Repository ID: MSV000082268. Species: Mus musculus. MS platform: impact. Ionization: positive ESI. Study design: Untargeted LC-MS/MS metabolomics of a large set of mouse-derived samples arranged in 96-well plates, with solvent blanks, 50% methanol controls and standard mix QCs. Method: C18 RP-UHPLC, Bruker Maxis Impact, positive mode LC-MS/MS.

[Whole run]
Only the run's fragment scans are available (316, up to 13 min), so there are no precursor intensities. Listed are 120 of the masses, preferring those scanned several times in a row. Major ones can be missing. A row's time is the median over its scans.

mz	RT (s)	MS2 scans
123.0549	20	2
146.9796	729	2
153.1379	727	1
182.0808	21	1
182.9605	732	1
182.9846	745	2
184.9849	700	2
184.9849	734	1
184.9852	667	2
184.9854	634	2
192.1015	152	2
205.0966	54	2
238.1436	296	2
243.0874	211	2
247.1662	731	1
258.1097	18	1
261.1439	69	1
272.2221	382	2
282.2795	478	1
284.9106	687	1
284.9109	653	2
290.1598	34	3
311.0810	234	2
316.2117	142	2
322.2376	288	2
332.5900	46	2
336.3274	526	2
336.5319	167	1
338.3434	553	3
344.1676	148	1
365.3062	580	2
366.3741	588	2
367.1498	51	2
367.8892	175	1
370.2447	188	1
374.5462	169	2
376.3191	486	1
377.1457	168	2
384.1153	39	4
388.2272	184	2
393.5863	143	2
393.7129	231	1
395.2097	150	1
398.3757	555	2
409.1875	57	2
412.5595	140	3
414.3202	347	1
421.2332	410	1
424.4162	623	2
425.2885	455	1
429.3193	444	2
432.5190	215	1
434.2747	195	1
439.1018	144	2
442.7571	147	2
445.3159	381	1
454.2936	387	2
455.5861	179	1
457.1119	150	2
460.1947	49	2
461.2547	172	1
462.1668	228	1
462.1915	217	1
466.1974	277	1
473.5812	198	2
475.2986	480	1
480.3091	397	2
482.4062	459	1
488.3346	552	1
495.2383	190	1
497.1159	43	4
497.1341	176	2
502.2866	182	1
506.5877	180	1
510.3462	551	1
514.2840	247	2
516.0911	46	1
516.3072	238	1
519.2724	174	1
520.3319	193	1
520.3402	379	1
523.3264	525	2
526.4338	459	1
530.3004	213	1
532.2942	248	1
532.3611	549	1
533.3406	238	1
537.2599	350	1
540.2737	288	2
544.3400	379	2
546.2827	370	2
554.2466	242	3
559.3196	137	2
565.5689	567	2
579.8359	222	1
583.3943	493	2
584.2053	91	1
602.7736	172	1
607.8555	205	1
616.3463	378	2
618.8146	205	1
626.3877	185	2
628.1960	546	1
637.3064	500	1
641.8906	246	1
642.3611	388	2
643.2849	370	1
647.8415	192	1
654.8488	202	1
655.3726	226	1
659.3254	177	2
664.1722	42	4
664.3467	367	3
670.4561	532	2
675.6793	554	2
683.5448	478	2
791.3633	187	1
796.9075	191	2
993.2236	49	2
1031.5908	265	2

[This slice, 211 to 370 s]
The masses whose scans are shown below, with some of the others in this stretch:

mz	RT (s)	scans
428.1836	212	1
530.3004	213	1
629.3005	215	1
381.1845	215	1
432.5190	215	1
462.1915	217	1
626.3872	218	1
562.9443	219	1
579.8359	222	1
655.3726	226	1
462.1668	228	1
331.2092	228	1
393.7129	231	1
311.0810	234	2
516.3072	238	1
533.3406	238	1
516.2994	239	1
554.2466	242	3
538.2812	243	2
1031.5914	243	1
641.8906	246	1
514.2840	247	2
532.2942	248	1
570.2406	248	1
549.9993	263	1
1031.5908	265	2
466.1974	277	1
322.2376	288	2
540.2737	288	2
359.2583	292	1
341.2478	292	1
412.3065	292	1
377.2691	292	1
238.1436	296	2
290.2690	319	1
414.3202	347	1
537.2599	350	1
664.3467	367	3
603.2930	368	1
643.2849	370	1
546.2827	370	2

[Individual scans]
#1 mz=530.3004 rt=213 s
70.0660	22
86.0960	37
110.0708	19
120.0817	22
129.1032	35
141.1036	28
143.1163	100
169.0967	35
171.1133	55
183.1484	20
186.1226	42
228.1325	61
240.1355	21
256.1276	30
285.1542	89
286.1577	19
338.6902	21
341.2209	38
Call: By mass alone: 110.0708 C5H8N3+, 86.0960 C5H12N+. Often a marker: 110.0708 (histidine immonium), 86.0960 (leucine or isoleucine immonium); isomers are possible. Formula: undetermined. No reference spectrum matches.

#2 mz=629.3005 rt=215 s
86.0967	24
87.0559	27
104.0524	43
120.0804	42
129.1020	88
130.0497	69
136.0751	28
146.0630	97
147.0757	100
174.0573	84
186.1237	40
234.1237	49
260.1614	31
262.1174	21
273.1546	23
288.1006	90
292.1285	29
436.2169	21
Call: By mass alone: 147.0757 C5H11N2O3+, 130.0497 C5H8NO3+, 129.1020 C6H13N2O+, 120.0804 C8H10N+, 87.0559 C3H7N2O+. Often a marker: 120.0804 (phenylalanine immonium); isomers are possible. Formula: undetermined. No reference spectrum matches.

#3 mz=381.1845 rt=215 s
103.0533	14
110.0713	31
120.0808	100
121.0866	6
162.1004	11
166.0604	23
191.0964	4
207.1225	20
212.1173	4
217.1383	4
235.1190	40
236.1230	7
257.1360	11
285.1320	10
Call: By mass alone: 120.0808 C8H10N+, 103.0533 C8H7+. Often a marker: 120.0808 (phenylalanine immonium); isomers are possible. Formula: undetermined. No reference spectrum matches.

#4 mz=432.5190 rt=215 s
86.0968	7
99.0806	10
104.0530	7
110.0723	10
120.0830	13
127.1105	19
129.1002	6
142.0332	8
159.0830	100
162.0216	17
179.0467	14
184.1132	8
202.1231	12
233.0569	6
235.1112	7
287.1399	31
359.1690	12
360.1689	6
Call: By mass alone: 99.0806 C6H11O+, 86.0968 C5H12N+. Formula: undetermined. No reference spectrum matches.

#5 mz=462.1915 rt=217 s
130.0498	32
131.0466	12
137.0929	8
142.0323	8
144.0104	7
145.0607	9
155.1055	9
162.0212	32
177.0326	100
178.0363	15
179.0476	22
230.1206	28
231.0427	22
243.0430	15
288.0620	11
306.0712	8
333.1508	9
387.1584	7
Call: Fragment formulas: 230.1206 C11H20NO2S+, 162.0212 C5H8NO3S+, 130.0498 C5H8NO3+. Ion C19H32N3O8S+, likely [M+H]+ of C19H31N3O8S; structure open. (p = 0.83) Class: Carboxylic acids and derivatives.

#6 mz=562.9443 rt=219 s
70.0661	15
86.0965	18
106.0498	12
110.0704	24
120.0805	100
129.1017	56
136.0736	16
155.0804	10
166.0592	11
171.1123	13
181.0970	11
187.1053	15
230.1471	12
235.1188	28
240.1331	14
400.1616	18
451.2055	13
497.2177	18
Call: By mass alone: 120.0805 C8H10N+, 110.0704 C5H8N3+, 106.0498 C3H8NO3+, 86.0965 C5H12N+. Often a marker: 120.0805 (phenylalanine immonium), 110.0704 (histidine immonium), 86.0965 (leucine or isoleucine immonium); isomers are possible. Formula: undetermined. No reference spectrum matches.

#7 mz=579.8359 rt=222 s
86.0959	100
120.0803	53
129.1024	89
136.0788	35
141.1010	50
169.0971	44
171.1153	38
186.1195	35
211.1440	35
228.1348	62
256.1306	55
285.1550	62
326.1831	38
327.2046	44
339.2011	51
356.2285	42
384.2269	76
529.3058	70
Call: By mass alone: 129.1024 C6H13N2O+, 120.0803 C8H10N+, 86.0959 C5H12N+. Often a marker: 120.0803 (phenylalanine immonium), 86.0959 (leucine or isoleucine immonium); isomers are possible. Formula: undetermined. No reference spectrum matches.

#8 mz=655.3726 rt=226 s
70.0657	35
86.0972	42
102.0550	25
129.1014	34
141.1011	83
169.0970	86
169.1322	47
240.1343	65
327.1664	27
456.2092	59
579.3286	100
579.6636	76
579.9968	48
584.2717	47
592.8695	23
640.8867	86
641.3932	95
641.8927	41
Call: By mass alone: 169.0970 C8H13N2O2+, 102.0550 C4H8NO2+, 70.0657 C4H8N+. Often a marker: 70.0657 (proline immonium); isomers are possible. Formula: undetermined. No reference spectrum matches.

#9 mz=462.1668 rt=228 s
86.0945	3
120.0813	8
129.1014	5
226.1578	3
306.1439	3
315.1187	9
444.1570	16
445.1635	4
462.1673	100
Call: By mass alone: 120.0813 C8H10N+. Often a marker: 120.0813 (phenylalanine immonium); isomers are possible. Formula candidates: C20H29N3NaO6S+ 0.17. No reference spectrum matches.

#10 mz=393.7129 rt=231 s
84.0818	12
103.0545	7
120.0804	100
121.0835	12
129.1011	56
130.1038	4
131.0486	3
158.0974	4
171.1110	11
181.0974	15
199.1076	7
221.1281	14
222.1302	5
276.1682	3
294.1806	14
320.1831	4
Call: By mass alone: 120.0804 C8H10N+, 103.0545 C8H7+. Often a marker: 120.0804 (phenylalanine immonium); isomers are possible. Formula: undetermined. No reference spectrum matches.

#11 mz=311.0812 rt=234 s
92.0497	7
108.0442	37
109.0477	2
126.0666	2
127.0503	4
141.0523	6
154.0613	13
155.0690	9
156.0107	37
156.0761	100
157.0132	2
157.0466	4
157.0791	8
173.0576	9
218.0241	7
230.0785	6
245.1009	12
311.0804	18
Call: Assigned ions: 156.0761 C6H10N3O2+, 156.0107 C6H6NO2S+, 154.0613 C6H8N3O2+, 108.0442 C6H6NO+, 92.0497 C6H6N+. Likely Sulfadimethoxine, COc1cc(NS(=O)(=O)c2ccc(N)cc2)nc(OC)n1 (C12H14N4O4S, [M+H]+). (p = 0.79). Class: Benzene and substituted derivatives.
Candidates for C12H14N4O4S [M+H]+, with the chance of each:
- 79% Sulfadimethoxine, COc1cc(NS(=O)(=O)c2ccc(N)cc2)nc(OC)n1
- 9% sulphamoprine, COc1cc(OC)nc(NS(=O)(=O)c2ccc(N)cc2)n1
- 5% Sulfadoxine, COc1ncnc(NS(=O)(=O)c2ccc(N)cc2)c1OC
- 7% not listed

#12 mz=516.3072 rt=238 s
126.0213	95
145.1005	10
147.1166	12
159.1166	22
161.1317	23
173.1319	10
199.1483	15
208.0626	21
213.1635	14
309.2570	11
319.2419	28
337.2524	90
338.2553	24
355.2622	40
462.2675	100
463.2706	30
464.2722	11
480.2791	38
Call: By mass alone: 173.1319 C13H17+, 161.1317 C12H17+, 159.1166 C12H15+, 147.1166 C11H15+, 145.1005 C11H13+. Formula: undetermined. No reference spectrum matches.

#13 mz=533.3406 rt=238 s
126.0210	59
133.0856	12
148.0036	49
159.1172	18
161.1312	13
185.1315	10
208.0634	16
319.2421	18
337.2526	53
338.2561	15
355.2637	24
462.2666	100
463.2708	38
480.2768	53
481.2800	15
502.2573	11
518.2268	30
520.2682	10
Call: By mass alone: 159.1172 C12H15+, 133.0856 C6H13O3+. Formula: undetermined. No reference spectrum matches.

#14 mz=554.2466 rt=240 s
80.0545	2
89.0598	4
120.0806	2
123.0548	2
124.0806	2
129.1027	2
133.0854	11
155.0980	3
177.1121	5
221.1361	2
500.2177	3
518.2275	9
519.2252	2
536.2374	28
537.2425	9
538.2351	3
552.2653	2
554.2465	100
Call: By mass alone: 129.1027 C6H13N2O+, 120.0806 C8H10N+, 89.0598 C4H9O2+. Formula candidates: C27H35F3N3O6+ 0.11. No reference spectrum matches.

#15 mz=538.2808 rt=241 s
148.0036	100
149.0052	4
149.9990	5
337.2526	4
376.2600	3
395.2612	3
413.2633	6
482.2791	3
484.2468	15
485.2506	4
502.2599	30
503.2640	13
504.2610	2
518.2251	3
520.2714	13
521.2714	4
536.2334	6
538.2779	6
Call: Neutral losses: 2 H2O to 502.2599, 3 H2O to 484.2468. Fragments: 520.2714 C26H43NNaO6S+, 413.2633 C24H38NaO4+. Ion C26H45NNaO7S+, likely [M+Na]+ of C26H45NO7S; structure open. (p = 0.98) Class: Steroids and steroid derivatives.

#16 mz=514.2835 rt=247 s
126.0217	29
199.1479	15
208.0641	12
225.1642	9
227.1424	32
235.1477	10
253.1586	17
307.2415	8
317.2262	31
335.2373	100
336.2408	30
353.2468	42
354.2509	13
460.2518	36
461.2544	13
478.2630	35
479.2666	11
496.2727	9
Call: Neutral losses: 3 H2O to 460.2518. Peaks explained: 478.2630 C26H40NO5S+, 460.2518 C26H38NO4S+, 353.2468 C24H33O2+, 335.2373 C24H31O+, 317.2262 C24H29+, 227.1424 C16H19O+. Likely 7-oxo-taurodeoxycholate, CC(CCC(=O)NCCS(=O)(=O)O)C1CCC2C3C(=O)CC4CC(O)CCC4(C)C3CC(O)C12C (C26H43NO7S, [M+H]+). (p = 0.70). Class: Steroids and steroid derivatives.
Candidates for C26H43NO7S [M+H]+, with the chance of each:
- 70% 7-oxo-taurodeoxycholate, CC(CCC(=O)NCCS(=O)(=O)O)C1CCC2C3C(=O)CC4CC(O)CCC4(C)C3CC(O)C12C
- 30% not listed

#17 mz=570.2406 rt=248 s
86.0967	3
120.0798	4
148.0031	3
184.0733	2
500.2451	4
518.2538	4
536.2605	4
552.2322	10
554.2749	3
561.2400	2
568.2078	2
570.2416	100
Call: By mass alone: 120.0798 C8H10N+, 86.0967 C5H12N+. Often a marker: 120.0798 (phenylalanine immonium); isomers are possible. Formula: undetermined. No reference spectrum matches.

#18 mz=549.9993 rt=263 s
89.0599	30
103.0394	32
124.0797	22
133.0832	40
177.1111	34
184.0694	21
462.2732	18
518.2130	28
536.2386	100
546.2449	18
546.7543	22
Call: By mass alone: 103.0394 C4H7O3+, 89.0599 C4H9O2+. Often a marker: 89.0599 (polyethylene glycol unit); isomers are possible. Formula: undetermined. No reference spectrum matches.

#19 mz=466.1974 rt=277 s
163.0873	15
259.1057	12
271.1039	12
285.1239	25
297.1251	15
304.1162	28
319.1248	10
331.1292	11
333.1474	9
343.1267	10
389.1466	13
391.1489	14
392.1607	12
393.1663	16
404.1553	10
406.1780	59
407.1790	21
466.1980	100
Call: Fragments: 304.1162 C16H18NO5+, 285.1239 C16H17N2O3+. Ion C25H28N3O6+, likely [M+H]+ of C25H27N3O6; structure open. (p = 0.95). Class: Tetrapyrroles and derivatives.
Candidates for C25H27N3O6 [M+H]+, with the chance of each:
- 29% Uroerythrin, C=CC1=C(C)C(=O)N=C1C=c1[nH]c(=Cc2[nH]c(O)c(C)c2CCC(=O)O)c(CCC(=O)O)c1C
- 25% C=CC1=C(C)C(=Cc2[nH]c(C=C3NC(=O)C(C)=C3CCC(=O)O)c(CCC(=O)O)c2C)NC1=O
- 46% not listed

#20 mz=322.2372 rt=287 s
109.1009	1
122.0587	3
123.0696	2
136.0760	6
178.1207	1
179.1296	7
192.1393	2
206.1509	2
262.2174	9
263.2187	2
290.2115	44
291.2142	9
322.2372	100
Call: Ion C19H32NO3+, likely [M+H]+ of C19H31NO3; structure open. A better scan would help confirm this. (p = 0.90).
Candidates for C19H31NO3 [M+H]+, with the chance of each:
- 9% Penicolinate D, COC(=O)c1ccc(CCCCCCCCCCC(C)O)cn1
- 3% CCCCCCCCC1CCC(O)c2[nH]c(C)c(OC)c(=O)c21
- 88% not listed

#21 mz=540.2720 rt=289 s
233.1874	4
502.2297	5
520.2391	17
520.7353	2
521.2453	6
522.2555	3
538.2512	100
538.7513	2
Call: Ion formula probably C26H42N3O7S+. A better scan would help confirm this. Much of the strong signal is not assigned to this ion.

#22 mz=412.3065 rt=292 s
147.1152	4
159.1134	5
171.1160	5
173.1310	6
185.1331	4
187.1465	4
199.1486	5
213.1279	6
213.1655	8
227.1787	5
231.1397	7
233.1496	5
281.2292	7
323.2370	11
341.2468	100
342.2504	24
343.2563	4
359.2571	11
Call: Ion formula probably C23H42NO5+. Another ion of the same compound would help confirm this. (p = 0.80)

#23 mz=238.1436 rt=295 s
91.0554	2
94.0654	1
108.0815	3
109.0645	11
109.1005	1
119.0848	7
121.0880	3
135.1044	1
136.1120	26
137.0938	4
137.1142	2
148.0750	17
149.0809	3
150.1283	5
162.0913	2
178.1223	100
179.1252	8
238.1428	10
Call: Neutral losses: C2H4O2 to 178.1223. Fragment formulas: 178.1223 C11H16NO+, 150.1283 C10H16N+, 148.0750 C9H10NO+, 136.1120 C9H14N+, 119.0848 C9H11+, 109.0645 C7H9O+. Ion C13H20NO3+, likely [M+H]+ of C13H19NO3; structure open. (p = 0.86)

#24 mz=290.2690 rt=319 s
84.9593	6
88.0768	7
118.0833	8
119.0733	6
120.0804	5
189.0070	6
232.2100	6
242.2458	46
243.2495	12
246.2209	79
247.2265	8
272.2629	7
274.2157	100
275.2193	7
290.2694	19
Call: Ion formula C16H36NO3+; adduct and structure open. A better scan would help confirm this.

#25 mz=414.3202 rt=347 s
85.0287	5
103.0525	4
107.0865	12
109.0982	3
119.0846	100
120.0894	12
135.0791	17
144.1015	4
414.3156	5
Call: Ion formula probably C23H44NO5+. A better scan would help confirm this. (p = 0.85)

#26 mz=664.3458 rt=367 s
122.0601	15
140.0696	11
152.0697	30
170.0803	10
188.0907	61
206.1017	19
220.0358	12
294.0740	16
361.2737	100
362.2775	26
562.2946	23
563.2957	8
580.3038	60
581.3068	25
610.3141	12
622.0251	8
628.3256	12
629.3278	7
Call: Neutral losses: 3 H2O to 610.3141. Fragments: 361.2737 C23H37O3+, 188.0907 C8H14NO4+. Ion C31H55NO12P+, likely [M+H]+ of C31H54NO12P; structure open. (p = 0.81).
Candidates for C31H54NO12P [M+H]+, with the chance of each:
- 13% CCCCCC=CCC=CCC=CCC=CCCCC(=O)OC(CO)COP(=O)(O)OCCNCC1(O)OCC(O)C(O)C1O (in silico)
- 6% CCCCCC=CCC=CCC=CCC=CCCCC(=O)OCC(O)COP(=O)(O)OCCNCC1(O)OCC(O)C(O)C1O (in silico)
- 81% not listed

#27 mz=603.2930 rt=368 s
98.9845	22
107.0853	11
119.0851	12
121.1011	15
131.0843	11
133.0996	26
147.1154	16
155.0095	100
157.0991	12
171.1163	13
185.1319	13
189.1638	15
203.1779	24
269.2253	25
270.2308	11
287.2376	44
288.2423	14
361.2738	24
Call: Fragments: 361.2738 C23H37O3+, 287.2376 C20H31O+, 269.2253 C20H29+, 155.0095 C3H8O5P+. Ion formula probably C29H48O11P+. (p = 0.69)

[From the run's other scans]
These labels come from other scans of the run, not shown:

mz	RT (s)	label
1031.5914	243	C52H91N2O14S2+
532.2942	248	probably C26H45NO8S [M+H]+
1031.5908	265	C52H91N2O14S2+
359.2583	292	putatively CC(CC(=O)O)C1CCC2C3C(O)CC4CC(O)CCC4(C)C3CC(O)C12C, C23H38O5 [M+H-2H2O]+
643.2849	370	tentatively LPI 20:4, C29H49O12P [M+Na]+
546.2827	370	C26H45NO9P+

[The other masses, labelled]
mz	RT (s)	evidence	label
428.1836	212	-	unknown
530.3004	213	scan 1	unknown
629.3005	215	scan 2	unknown
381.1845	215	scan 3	unknown
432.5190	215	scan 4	unknown
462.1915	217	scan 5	probably C19H31N3O8S [M+H]+
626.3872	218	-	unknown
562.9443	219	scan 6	unknown
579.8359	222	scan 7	unknown
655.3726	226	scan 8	unknown
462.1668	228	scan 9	unknown
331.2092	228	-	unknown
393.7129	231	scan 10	unknown
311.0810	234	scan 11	likely Sulfadimethoxine, C12H14N4O4S [M+H]+, often an added standard
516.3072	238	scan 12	unknown
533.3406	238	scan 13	unknown
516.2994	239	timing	probably [M+H]+ of the molecule that gives 538.2812 (C26H45NO7S)
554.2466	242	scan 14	unknown
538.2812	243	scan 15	probably C26H45NO7S [M+Na]+
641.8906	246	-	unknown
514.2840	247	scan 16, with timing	likely 7-oxo-taurodeoxycholate, C26H43NO7S [M+H]+, though it may just be [M+H-H2O]+ of the molecule that gives 532.2942 (C26H45NO8S)
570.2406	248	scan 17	unknown
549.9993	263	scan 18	unknown
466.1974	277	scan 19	probably C25H27N3O6 [M+H]+
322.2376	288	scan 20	probably C19H31NO3 [M+H]+
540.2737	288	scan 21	tentatively C26H42N3O7S+ (the spectrum may be mixed)
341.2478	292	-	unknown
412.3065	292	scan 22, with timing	probably [M+NH4]+ of the molecule that gives 359.2583 (C23H38O5)
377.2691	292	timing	probably [M+H-H2O]+ of the molecule that gives 359.2583 (C23H38O5)
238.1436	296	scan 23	probably C13H19NO3 [M+H]+
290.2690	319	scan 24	probably C16H36NO3+
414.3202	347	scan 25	tentatively C23H44NO5+
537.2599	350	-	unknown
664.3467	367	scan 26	probably C31H54NO12P [M+H]+
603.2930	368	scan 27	tentatively C29H48O11P+

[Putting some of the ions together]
- At 243 s, 2 masses probably come from one molecule, C26H45NO7S: 538.2812 [M+Na]+ and 516.2994 [M+H]+.
- At 292 s, 3 masses probably come from one molecule, putatively CC(CC(=O)O)C1CCC2C3C(O)CC4CC(O)CCC4(C)C3CC(O)C12C (C23H38O5): 359.2583 [M+H-2H2O]+, 412.3065 [M+NH4]+ and 377.2691 [M+H-H2O]+.